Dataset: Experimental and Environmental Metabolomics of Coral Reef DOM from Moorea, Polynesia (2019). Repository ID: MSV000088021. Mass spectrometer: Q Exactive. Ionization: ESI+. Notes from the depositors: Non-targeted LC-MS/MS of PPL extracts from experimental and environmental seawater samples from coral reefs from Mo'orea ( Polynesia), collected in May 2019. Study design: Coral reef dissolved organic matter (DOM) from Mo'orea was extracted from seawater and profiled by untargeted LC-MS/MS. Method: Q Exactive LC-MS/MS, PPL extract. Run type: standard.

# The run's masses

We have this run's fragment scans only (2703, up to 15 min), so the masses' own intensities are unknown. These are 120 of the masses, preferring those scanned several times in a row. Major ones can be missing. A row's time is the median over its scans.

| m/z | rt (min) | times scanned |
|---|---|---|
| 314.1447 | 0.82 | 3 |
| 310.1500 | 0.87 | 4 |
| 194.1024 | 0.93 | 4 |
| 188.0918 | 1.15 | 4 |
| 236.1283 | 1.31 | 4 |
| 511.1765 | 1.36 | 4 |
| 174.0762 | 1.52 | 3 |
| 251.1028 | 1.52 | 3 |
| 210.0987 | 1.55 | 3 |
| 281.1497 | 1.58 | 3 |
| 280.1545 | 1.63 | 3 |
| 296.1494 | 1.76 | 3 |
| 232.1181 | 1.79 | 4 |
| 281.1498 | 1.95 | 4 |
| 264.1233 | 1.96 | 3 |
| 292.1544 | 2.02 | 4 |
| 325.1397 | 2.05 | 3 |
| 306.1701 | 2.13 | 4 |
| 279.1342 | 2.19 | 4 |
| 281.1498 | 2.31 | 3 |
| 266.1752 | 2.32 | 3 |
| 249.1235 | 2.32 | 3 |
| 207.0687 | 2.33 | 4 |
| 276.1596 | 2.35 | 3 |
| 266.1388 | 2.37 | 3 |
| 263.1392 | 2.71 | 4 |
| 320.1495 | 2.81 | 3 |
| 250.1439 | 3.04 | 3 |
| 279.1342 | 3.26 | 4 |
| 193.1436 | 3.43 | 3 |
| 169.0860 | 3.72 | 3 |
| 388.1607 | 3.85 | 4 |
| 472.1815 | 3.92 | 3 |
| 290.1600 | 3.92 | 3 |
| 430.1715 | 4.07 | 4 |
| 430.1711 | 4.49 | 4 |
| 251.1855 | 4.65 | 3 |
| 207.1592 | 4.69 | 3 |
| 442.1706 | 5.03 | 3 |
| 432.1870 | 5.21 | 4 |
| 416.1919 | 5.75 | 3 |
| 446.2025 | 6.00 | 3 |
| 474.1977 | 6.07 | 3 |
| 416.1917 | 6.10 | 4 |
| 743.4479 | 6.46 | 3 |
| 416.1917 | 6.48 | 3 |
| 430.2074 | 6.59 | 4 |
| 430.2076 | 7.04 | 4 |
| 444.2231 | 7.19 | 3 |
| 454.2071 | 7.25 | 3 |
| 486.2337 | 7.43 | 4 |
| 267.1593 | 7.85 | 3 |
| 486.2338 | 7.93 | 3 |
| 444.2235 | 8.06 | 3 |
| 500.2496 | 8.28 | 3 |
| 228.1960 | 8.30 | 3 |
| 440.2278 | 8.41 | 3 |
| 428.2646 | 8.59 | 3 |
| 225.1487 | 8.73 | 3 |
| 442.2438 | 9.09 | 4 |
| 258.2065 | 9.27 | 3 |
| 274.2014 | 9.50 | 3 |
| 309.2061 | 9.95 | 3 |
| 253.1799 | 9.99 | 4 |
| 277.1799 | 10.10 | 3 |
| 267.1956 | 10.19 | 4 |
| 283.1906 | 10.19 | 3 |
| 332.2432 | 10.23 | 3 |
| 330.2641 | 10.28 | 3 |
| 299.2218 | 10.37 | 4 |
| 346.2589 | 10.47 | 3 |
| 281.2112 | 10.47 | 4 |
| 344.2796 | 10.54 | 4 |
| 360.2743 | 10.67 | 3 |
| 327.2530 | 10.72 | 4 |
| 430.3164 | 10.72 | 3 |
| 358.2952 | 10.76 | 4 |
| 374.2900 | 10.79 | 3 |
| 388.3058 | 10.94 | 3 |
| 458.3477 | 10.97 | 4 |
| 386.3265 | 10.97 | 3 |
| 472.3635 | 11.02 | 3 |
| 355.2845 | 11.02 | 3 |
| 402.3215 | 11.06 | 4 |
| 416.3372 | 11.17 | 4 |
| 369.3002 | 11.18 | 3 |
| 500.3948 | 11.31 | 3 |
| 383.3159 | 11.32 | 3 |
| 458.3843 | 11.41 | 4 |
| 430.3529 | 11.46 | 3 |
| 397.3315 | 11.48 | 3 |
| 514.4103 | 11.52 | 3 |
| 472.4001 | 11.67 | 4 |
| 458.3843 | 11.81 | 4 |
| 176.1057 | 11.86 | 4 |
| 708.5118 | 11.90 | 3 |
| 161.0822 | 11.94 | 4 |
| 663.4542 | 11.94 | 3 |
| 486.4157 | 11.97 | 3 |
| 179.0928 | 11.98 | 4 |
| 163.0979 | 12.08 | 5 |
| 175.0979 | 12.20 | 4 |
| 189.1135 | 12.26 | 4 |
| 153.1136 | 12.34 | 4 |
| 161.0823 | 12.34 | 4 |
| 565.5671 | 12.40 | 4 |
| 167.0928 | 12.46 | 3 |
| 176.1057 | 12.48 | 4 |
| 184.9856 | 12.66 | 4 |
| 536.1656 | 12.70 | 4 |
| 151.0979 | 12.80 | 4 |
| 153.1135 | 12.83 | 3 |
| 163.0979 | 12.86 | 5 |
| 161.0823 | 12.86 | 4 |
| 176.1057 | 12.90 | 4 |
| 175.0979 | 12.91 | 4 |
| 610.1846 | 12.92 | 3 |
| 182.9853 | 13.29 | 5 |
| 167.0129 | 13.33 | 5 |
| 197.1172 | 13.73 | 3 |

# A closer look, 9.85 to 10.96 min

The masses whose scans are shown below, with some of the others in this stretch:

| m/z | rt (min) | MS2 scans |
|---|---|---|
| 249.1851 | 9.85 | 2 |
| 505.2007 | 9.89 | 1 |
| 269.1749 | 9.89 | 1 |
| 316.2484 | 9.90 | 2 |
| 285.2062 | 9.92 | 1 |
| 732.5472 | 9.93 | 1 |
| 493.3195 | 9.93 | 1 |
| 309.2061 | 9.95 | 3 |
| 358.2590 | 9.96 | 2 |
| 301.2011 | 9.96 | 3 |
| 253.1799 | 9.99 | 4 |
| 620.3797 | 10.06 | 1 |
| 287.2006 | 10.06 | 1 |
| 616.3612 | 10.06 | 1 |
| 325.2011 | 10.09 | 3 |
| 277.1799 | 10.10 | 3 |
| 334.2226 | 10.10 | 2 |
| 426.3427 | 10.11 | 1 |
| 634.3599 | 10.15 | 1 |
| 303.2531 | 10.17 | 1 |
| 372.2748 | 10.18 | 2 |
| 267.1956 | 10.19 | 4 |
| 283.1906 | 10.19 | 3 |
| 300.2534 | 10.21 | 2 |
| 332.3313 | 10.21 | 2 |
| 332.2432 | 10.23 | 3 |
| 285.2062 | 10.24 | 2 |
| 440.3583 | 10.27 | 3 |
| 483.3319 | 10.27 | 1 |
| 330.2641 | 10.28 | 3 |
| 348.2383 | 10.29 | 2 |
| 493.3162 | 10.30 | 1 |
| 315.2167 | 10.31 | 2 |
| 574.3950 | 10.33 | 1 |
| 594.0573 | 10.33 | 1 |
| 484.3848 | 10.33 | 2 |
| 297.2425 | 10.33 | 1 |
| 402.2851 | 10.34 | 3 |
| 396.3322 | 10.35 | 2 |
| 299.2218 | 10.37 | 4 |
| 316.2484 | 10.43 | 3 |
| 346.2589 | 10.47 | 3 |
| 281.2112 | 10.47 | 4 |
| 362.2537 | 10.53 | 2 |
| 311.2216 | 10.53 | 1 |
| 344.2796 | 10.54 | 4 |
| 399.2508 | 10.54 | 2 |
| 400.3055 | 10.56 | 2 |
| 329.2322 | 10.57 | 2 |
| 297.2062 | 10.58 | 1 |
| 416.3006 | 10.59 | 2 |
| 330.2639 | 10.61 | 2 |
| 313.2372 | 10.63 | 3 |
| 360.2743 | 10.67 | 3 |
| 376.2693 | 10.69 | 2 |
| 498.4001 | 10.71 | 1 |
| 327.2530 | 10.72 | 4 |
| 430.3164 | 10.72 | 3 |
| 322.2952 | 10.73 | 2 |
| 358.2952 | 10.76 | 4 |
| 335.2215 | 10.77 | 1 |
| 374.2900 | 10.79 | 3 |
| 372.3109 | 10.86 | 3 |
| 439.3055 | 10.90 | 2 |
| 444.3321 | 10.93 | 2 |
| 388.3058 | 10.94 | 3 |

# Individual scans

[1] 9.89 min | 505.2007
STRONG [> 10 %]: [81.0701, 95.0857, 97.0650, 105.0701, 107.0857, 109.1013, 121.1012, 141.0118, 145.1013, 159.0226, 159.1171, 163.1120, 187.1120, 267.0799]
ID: Ranked ion formulas (unconfirmed): C25H33N2O7S+ 0.61. Assuming C25H33N2O7S+: peaks explained: 187.1120 C13H15O+, 163.1120 C11H15O+, 159.1171 C12H15+, 145.1013 C11H13+, 141.0118 C5H5N2OS+, 121.1012 C9H13+, 109.1013 C8H13+, 107.0857 C8H11+, 105.0701 C8H9+, 97.0650 C6H9O+, 95.0857 C7H11+, 81.0701 C6H9+.

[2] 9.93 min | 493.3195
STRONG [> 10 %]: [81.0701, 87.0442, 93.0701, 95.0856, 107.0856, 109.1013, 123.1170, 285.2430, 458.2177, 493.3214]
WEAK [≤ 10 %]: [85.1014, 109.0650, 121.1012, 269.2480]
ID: Ranked ion formulas (unconfirmed): C25H49O7S+ 0.17. By mass alone: 123.1170 C9H15+, 121.1012 C9H13+, 109.1013 C8H13+, 109.0650 C7H9O+, 107.0856 C8H11+, 95.0856 C7H11+, 93.0701 C7H9+, 87.0442 C4H7O2+, 85.1014 C6H13+, 81.0701 C6H9+.

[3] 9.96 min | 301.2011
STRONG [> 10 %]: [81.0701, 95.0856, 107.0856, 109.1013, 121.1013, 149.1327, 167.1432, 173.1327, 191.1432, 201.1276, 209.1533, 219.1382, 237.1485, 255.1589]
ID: Ion C16H29O5+, likely [M+H]+ of C16H28O5; structure open. Confidence 0.85.
Annotated peaks:
255.1589 C14H23O4+
237.1485 C14H21O3+
219.1382 C14H19O2+
209.1533 C13H21O2+
201.1276 C14H17O+
191.1432 C13H19O+
173.1327 C13H17+
167.1432 C11H19O+
149.1327 C11H17+
121.1013 C9H13+
109.1013 C8H13+
107.0856 C8H11+
95.0856 C7H11+
81.0701 C6H9+

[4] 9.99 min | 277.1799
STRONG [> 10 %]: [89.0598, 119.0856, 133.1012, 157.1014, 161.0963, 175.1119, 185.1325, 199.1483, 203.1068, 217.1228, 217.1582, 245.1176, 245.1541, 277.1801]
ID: Ion formula C17H25O3+; adduct and structure open. Confidence 1.00.
Annotated peaks:
277.1801 C17H25O3+ precursor
245.1541 C16H21O2+
217.1582 C15H21O+
217.1228 C14H17O2+
203.1068 C13H15O2+
199.1483 C15H19+
185.1325 C14H17+
175.1119 C12H15O+
161.0963 C11H13O+
157.1014 C12H13+
133.1012 C10H13+
119.0856 C9H11+

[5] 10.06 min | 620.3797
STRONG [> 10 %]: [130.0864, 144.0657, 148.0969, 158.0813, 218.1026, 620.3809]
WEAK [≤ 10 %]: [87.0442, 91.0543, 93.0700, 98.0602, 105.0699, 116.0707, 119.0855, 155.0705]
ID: Tentative composition C34H54NO9+. A better scan would help confirm this. Confidence 0.77.
Annotated peaks:
620.3809 C34H54NO9+ precursor
218.1026 C9H16NO5+
158.0813 C7H12NO3+
155.0705 C8H11O3+
93.0700 C7H9+
91.0543 C7H7+
87.0442 C4H7O2+

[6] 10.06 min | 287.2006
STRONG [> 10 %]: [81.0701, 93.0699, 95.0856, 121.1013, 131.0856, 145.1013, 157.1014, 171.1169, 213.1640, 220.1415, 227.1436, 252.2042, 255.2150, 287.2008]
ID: Ion formula C19H27O2+; adduct and structure open. Confidence 0.93.
Annotated peaks:
287.2008 C19H27O2+ precursor
227.1436 C16H19O+
213.1640 C16H21+
171.1169 C13H15+
157.1014 C12H13+
145.1013 C11H13+
131.0856 C10H11+
121.1013 C9H13+
95.0856 C7H11+
93.0699 C7H9+
81.0701 C6H9+

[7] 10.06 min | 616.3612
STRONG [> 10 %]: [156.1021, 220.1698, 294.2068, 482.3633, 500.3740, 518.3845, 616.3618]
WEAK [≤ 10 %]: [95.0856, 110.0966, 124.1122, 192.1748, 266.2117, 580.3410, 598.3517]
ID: Ranked ion formulas (unconfirmed): C33H55KNO7+ 0.27. Precursor loses H2O to 598.3517, 2 H2O to 580.3410, H3PO4 to 518.3845. By mass alone: 156.1021 C8H14NO2+, 124.1122 C8H14N+, 110.0966 C7H12N+, 95.0856 C7H11+.

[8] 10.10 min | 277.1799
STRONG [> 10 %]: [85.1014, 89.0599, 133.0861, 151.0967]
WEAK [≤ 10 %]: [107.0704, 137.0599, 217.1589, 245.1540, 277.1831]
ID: Ion C17H25O3+, likely [M+H]+ of C17H24O3; structure open. Confidence 0.77.
Annotated peaks:
277.1831 C17H25O3+ precursor
137.0599 C8H9O2+
107.0704 C4H11O3+
85.1014 C6H13+

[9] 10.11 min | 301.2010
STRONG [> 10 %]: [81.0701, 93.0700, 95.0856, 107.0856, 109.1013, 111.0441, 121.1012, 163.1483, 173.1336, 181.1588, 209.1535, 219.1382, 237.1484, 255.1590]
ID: Ion C16H29O5+, likely [M+H]+ of C16H28O5; structure open. Confidence 0.85.
Annotated peaks:
255.1590 C14H23O4+
237.1484 C14H21O3+
219.1382 C14H19O2+
209.1535 C13H21O2+
181.1588 C12H21O+
173.1336 C13H17+
163.1483 C12H19+
121.1012 C9H13+
111.0441 C6H7O2+
109.1013 C8H13+
107.0856 C8H11+
95.0856 C7H11+
93.0700 C7H9+
81.0701 C6H9+

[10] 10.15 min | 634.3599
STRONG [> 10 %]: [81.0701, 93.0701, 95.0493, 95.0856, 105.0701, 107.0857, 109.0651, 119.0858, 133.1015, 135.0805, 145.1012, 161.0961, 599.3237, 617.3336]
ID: Tentative composition C34H52NO10+. Confidence 0.57.
Annotated peaks:
617.3336 C34H49O10+
599.3237 C34H47O9+
161.0961 C11H13O+
145.1012 C11H13+
135.0805 C9H11O+
133.1015 C10H13+
119.0858 C9H11+
109.0651 C7H9O+
107.0857 C8H11+
105.0701 C8H9+
95.0856 C7H11+
95.0493 C6H7O+
93.0701 C7H9+
81.0701 C6H9+

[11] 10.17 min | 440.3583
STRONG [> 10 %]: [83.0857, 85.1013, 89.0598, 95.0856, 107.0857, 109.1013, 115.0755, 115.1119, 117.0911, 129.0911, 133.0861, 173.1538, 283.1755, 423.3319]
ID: Ion C22H50NO7+, likely [M+NH4]+ of C22H46O7; structure open. Confidence 0.93. Class: Organooxygen compounds. A better scan would help confirm this.
Candidates for C22H46O7 [M+NH4]+, with the chance of each:
CCCCCCCCCCOCCOCCOCCOCCOCCOCCO: 41%
CC(C)CCCCCCCOCCOCCOCCOCCOCCOCCO: 5%
none of these: 54%
Annotated peaks:
423.3319 C22H47O7+
283.1755 C12H27O7+
173.1538 C10H21O2+
133.0861 C6H13O3+
129.0911 C7H13O2+
117.0911 C6H13O2+
115.1119 C7H15O+
115.0755 C6H11O2+
109.1013 C8H13+
107.0857 C8H11+
95.0856 C7H11+
89.0598 C4H9O2+
85.1013 C6H13+
83.0857 C6H11+

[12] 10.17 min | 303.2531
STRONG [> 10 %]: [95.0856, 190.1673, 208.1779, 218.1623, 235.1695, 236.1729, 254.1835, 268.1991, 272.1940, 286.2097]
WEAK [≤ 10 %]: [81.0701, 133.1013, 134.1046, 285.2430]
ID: Ion C17H35O4+, likely [M+H]+ of C17H34O4; structure open. Much of the strong signal is not assigned to this ion.

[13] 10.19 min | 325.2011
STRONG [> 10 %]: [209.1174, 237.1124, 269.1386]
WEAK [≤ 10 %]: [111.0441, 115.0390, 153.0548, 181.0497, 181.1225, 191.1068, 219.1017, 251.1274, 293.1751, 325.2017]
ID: Ion C18H29O5+, likely [M+H]+ of C18H28O5; structure open. Confidence 0.84.
Annotated peaks:
325.2017 C18H29O5+ precursor
293.1751 C17H25O4+
269.1386 C14H21O5+
237.1124 C13H17O4+
209.1174 C12H17O3+
191.1068 C12H15O2+
181.0497 C9H9O4+
153.0548 C8H9O3+
111.0441 C6H7O2+

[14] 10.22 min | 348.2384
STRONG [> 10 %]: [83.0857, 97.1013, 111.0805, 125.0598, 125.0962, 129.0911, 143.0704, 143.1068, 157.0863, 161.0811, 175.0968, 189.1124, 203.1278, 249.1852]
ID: Ion C17H34NO6+, likely [M+NH4]+ of C17H30O6; structure open. Confidence 0.73.
Annotated peaks:
249.1852 C16H25O2+
203.1278 C10H19O4+
189.1124 C9H17O4+
175.0968 C8H15O4+
161.0811 C7H13O4+
157.0863 C8H13O3+
143.1068 C8H15O2+
143.0704 C7H11O3+
129.0911 C7H13O2+
125.0962 C8H13O+
125.0598 C7H9O2+
111.0805 C7H11O+
97.1013 C7H13+
83.0857 C6H11+

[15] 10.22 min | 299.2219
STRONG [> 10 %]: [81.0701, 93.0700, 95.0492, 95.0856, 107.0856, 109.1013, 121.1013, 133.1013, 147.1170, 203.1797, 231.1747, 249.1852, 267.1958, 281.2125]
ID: A weak lead: FA 16:2;O2 methyl ester, C17H30O4, [M+H]+. Confidence 0.54.
Annotated peaks:
267.1958 C16H27O3+
249.1852 C16H25O2+
231.1747 C16H23O+
203.1797 C15H23+
147.1170 C11H15+
133.1013 C10H13+
121.1013 C9H13+
109.1013 C8H13+
107.0856 C8H11+
95.0856 C7H11+
95.0492 C6H7O+
93.0700 C7H9+
81.0701 C6H9+

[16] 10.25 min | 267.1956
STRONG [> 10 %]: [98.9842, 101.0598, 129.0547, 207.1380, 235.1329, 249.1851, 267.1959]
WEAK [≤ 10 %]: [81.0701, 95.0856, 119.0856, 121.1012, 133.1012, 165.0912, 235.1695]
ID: Ion formula C16H27O3+; adduct and structure open. May be an in-source fragment. Much of the strong signal is not assigned to this ion.

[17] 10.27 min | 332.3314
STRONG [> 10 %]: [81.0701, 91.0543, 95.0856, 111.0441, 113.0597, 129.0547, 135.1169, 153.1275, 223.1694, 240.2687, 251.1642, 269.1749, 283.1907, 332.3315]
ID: [M]+ of C23H42N; probably Benzyl-dimethyl-tetradecylammonium, CCCCCCCCCCCCCC[N+](C)(C)Cc1ccccc1 or a near isomer.

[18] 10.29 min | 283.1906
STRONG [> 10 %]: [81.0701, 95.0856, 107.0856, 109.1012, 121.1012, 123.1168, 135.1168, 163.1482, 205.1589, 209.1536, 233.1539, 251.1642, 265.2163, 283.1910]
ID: Ion C16H27O4+, likely [M+H]+ of C16H26O4; structure open. Confidence 0.81.
Annotated peaks:
283.1910 C16H27O4+ precursor
251.1642 C15H23O3+
233.1539 C15H21O2+
209.1536 C13H21O2+
205.1589 C14H21O+
163.1482 C12H19+
135.1168 C10H15+
123.1168 C9H15+
121.1012 C9H13+
109.1012 C8H13+
107.0856 C8H11+
95.0856 C7H11+
81.0701 C6H9+

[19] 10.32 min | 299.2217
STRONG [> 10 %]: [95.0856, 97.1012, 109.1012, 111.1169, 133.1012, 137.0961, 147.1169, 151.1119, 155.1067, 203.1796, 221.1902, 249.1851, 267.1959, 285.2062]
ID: A weak lead: FA 16:2;O2 methyl ester, C17H30O4, [M+H]+. Confidence 0.53.
Annotated peaks:
285.2062 C16H29O4+
267.1959 C16H27O3+
249.1851 C16H25O2+
221.1902 C15H25O+
203.1796 C15H23+
155.1067 C9H15O2+
151.1119 C10H15O+
147.1169 C11H15+
137.0961 C9H13O+
133.1012 C10H13+
111.1169 C8H15+
109.1012 C8H13+
97.1012 C7H13+
95.0856 C7H11+

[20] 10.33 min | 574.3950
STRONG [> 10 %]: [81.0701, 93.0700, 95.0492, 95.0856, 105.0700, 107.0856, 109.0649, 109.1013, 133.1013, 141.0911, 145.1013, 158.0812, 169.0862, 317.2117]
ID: Tentative composition C30H56NO9+. Another ion of the same compound would help confirm this. Confidence 0.83.
Annotated peaks:
169.0862 C9H13O3+
158.0812 C7H12NO3+
145.1013 C11H13+
141.0911 C8H13O2+
133.1013 C10H13+
109.1013 C8H13+
109.0649 C7H9O+
107.0856 C8H11+
105.0700 C8H9+
95.0856 C7H11+
95.0492 C6H7O+
93.0700 C7H9+
81.0701 C6H9+

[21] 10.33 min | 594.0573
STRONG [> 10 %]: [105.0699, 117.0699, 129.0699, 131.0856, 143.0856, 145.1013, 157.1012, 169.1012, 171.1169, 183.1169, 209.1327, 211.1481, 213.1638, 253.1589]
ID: By mass alone: 171.1169 C13H15+, 169.1012 C13H13+, 157.1012 C12H13+, 145.1013 C11H13+, 143.0856 C11H11+, 131.0856 C10H11+, 129.0699 C10H9+, 117.0699 C9H9+, 105.0699 C8H9+.

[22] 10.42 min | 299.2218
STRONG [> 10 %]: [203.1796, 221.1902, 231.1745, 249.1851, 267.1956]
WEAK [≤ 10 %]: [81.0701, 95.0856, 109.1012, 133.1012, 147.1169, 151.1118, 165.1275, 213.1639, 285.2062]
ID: A weak lead: FA 16:2;O2 methyl ester, C17H30O4, [M+H]+. Confidence 0.55.
Annotated peaks:
285.2062 C16H29O4+
267.1956 C16H27O3+
249.1851 C16H25O2+
231.1745 C16H23O+
221.1902 C15H25O+
213.1639 C16H21+
203.1796 C15H23+
165.1275 C11H17O+
151.1118 C10H15O+
147.1169 C11H15+
133.1012 C10H13+
109.1012 C8H13+
95.0856 C7H11+
81.0701 C6H9+

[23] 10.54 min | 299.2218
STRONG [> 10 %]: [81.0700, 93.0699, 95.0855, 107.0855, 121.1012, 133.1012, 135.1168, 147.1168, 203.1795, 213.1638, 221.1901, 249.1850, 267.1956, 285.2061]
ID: A weak lead: FA 16:2;O2 methyl ester, C17H30O4, [M+H]+. Confidence 0.54.
Annotated peaks:
285.2061 C16H29O4+
267.1956 C16H27O3+
249.1850 C16H25O2+
221.1901 C15H25O+
213.1638 C16H21+
203.1795 C15H23+
147.1168 C11H15+
135.1168 C10H15+
133.1012 C10H13+
121.1012 C9H13+
107.0855 C8H11+
95.0855 C7H11+
93.0699 C7H9+
81.0700 C6H9+

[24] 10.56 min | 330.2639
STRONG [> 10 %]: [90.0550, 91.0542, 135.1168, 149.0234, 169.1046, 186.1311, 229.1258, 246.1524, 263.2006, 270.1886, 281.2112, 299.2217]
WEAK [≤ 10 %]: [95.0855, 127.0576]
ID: Tentative composition C18H36NO4+. Much of the strong signal is not assigned to this ion.

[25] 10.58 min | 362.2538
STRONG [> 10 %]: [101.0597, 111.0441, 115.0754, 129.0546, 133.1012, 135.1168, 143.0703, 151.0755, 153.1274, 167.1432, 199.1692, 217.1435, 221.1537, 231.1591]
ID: Tentative composition C18H36NO6+. Confidence 0.63.
Annotated peaks:
231.1591 C12H23O4+
217.1435 C11H21O4+
199.1692 C12H23O2+
167.1432 C11H19O+
153.1274 C10H17O+
151.0755 C9H11O2+
143.0703 C7H11O3+
135.1168 C10H15+
133.1012 C10H13+
129.0546 C6H9O3+
115.0754 C6H11O2+
111.0441 C6H7O2+
101.0597 C5H9O2+

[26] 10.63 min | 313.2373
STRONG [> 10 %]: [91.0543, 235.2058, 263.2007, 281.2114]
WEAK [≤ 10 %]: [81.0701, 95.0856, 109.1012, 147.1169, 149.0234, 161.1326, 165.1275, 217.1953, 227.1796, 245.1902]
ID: A weak lead: FA 17:2;O2 methyl ester, C18H32O4, [M+H]+. Confidence 0.54.
Annotated peaks:
281.2114 C17H29O3+
263.2007 C17H27O2+
245.1902 C17H25O+
235.2058 C16H27O+
227.1796 C17H23+
217.1953 C16H25+
165.1275 C11H17O+
161.1326 C12H17+
147.1169 C11H15+
95.0856 C7H11+
91.0543 C7H7+
81.0701 C6H9+

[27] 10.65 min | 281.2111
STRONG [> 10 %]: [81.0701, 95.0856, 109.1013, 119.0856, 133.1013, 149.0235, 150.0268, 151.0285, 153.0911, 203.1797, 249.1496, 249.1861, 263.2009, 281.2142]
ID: Tentative composition C17H29O3+. Confidence 0.75.
Annotated peaks:
281.2142 C17H29O3+ precursor
263.2009 C17H27O2+
249.1861 C16H25O2+
203.1797 C15H23+
153.0911 C9H13O2+
133.1013 C10H13+
119.0856 C9H11+
109.1013 C8H13+
95.0856 C7H11+
81.0701 C6H9+

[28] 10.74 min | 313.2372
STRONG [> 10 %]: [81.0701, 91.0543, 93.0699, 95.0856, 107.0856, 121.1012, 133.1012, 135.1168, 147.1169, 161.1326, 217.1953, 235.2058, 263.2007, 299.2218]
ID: A weak lead: FA 17:2;O2 methyl ester, C18H32O4, [M+H]+. Confidence 0.53.
Annotated peaks:
299.2218 C17H31O4+
263.2007 C17H27O2+
235.2058 C16H27O+
217.1953 C16H25+
161.1326 C12H17+
147.1169 C11H15+
135.1168 C10H15+
133.1012 C10H13+
121.1012 C9H13+
107.0856 C8H11+
95.0856 C7H11+
93.0699 C7H9+
91.0543 C7H7+
81.0701 C6H9+

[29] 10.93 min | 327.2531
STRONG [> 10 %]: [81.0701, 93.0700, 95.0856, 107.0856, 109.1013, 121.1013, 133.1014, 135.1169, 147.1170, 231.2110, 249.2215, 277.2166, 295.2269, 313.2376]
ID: Ion C19H35O4+, likely [M+H]+ of C19H34O4; structure open. Confidence 0.76. Class: Fatty Acyls.
Annotated peaks:
313.2376 C18H33O4+
295.2269 C18H31O3+
277.2166 C18H29O2+
249.2215 C17H29O+
231.2110 C17H27+
147.1170 C11H15+
135.1169 C10H15+
133.1014 C10H13+
121.1013 C9H13+
109.1013 C8H13+
107.0856 C8H11+
95.0856 C7H11+
93.0700 C7H9+
81.0701 C6H9+

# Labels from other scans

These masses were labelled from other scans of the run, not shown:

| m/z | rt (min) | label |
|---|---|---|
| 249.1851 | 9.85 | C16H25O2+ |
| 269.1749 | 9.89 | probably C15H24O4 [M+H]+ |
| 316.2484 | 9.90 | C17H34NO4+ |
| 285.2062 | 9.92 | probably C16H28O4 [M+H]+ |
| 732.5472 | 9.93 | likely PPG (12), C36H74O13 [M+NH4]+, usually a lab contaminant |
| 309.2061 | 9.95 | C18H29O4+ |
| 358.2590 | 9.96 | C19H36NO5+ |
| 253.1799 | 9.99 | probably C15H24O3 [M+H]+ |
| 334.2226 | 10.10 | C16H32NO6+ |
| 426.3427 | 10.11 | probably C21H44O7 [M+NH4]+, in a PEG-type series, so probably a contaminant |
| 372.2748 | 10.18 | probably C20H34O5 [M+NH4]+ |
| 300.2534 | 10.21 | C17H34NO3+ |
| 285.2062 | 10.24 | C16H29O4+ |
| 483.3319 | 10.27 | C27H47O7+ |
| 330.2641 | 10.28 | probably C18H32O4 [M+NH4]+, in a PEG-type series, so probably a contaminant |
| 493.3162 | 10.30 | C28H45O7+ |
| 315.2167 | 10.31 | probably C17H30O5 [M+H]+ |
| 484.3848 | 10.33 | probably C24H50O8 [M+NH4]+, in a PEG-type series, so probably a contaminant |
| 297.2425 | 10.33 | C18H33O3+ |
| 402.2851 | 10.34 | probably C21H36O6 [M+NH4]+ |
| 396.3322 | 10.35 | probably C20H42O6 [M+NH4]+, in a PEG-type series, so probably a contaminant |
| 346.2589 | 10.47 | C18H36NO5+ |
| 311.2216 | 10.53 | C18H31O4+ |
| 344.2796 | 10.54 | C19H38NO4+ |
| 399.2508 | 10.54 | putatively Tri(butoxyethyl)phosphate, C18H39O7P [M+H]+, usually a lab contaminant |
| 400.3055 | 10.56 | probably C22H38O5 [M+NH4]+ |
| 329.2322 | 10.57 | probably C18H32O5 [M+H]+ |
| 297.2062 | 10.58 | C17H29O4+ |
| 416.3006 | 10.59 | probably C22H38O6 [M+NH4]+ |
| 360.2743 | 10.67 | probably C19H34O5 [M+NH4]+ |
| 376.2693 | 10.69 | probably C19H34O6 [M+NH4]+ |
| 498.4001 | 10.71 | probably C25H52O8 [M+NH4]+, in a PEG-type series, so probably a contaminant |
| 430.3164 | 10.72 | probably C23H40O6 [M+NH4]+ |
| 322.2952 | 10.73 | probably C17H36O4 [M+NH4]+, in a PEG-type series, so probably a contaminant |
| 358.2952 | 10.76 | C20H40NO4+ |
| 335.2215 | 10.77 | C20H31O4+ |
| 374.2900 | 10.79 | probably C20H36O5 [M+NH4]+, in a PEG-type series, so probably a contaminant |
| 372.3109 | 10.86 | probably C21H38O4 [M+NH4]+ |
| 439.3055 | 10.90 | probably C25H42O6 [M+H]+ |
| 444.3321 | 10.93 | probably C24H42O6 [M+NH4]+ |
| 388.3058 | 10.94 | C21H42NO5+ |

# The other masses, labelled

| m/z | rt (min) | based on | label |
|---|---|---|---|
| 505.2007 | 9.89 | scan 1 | not assigned |
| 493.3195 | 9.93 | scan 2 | not assigned |
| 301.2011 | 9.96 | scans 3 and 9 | probably C16H28O5 [M+H]+ |
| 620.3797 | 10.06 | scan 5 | tentatively C34H54NO9+ |
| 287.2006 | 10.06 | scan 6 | C19H27O2+ |
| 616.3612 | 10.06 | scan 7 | not assigned |
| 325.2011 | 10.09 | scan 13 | probably C18H28O5 [M+H]+ |
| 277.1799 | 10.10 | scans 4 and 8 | probably C17H24O3 [M+H]+ |
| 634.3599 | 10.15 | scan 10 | tentatively C34H52NO10+ |
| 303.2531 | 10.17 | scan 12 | probably C17H34O4 [M+H]+ (the spectrum may be mixed) |
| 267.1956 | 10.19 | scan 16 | probably C16H27O3+ (the spectrum may be mixed) |
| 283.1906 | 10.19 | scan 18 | probably C16H26O4 [M+H]+ |
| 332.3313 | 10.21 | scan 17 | likely Benzyl-dimethyl-tetradecylammonium or an isomer, C23H42N [M]+, usually a lab contaminant |
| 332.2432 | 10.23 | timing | probably [M+NH4]+ of the molecule that gives 315.2167 (C17H30O5) |
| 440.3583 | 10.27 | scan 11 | probably C22H46O7 [M+NH4]+, in a PEG-type series, so probably a contaminant |
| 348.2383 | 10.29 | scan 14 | probably C17H30O6 [M+NH4]+ |
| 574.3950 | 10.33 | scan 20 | tentatively C30H56NO9+ |
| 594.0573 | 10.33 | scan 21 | not assigned |
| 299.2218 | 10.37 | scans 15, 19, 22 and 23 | tentatively FA 16:2;O2 methyl ester, C17H30O4 [M+H]+ |
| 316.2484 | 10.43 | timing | probably [M+NH4]+ of the molecule that gives 299.2218 (tentatively FA 16:2;O2 methyl ester) |
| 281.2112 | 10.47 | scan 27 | tentatively C17H29O3+ |
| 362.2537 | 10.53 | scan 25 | tentatively C18H36NO6+ |
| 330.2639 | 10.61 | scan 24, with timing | probably [M+NH4]+ of the molecule that gives 313.2372 (tentatively FA 17:2;O2 methyl ester) |
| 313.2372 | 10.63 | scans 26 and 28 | tentatively FA 17:2;O2 methyl ester, C18H32O4 [M+H]+ |
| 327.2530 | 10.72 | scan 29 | probably C19H34O4 [M+H]+ |

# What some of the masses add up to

- At 10.31 min, 2 masses probably come from one molecule, C17H30O5: 315.2167 [M+H]+ and 332.2432 [M+NH4]+.
- At 10.37 min, 2 masses probably come from one molecule, tentatively FA 16:2;O2 methyl ester (C17H30O4): 299.2218 [M+H]+ and 316.2484 [M+NH4]+.
- At 10.63 min, 2 masses probably come from one molecule, tentatively FA 17:2;O2 methyl ester (C18H32O4): 313.2372 [M+H]+ and 330.2639 [M+NH4]+.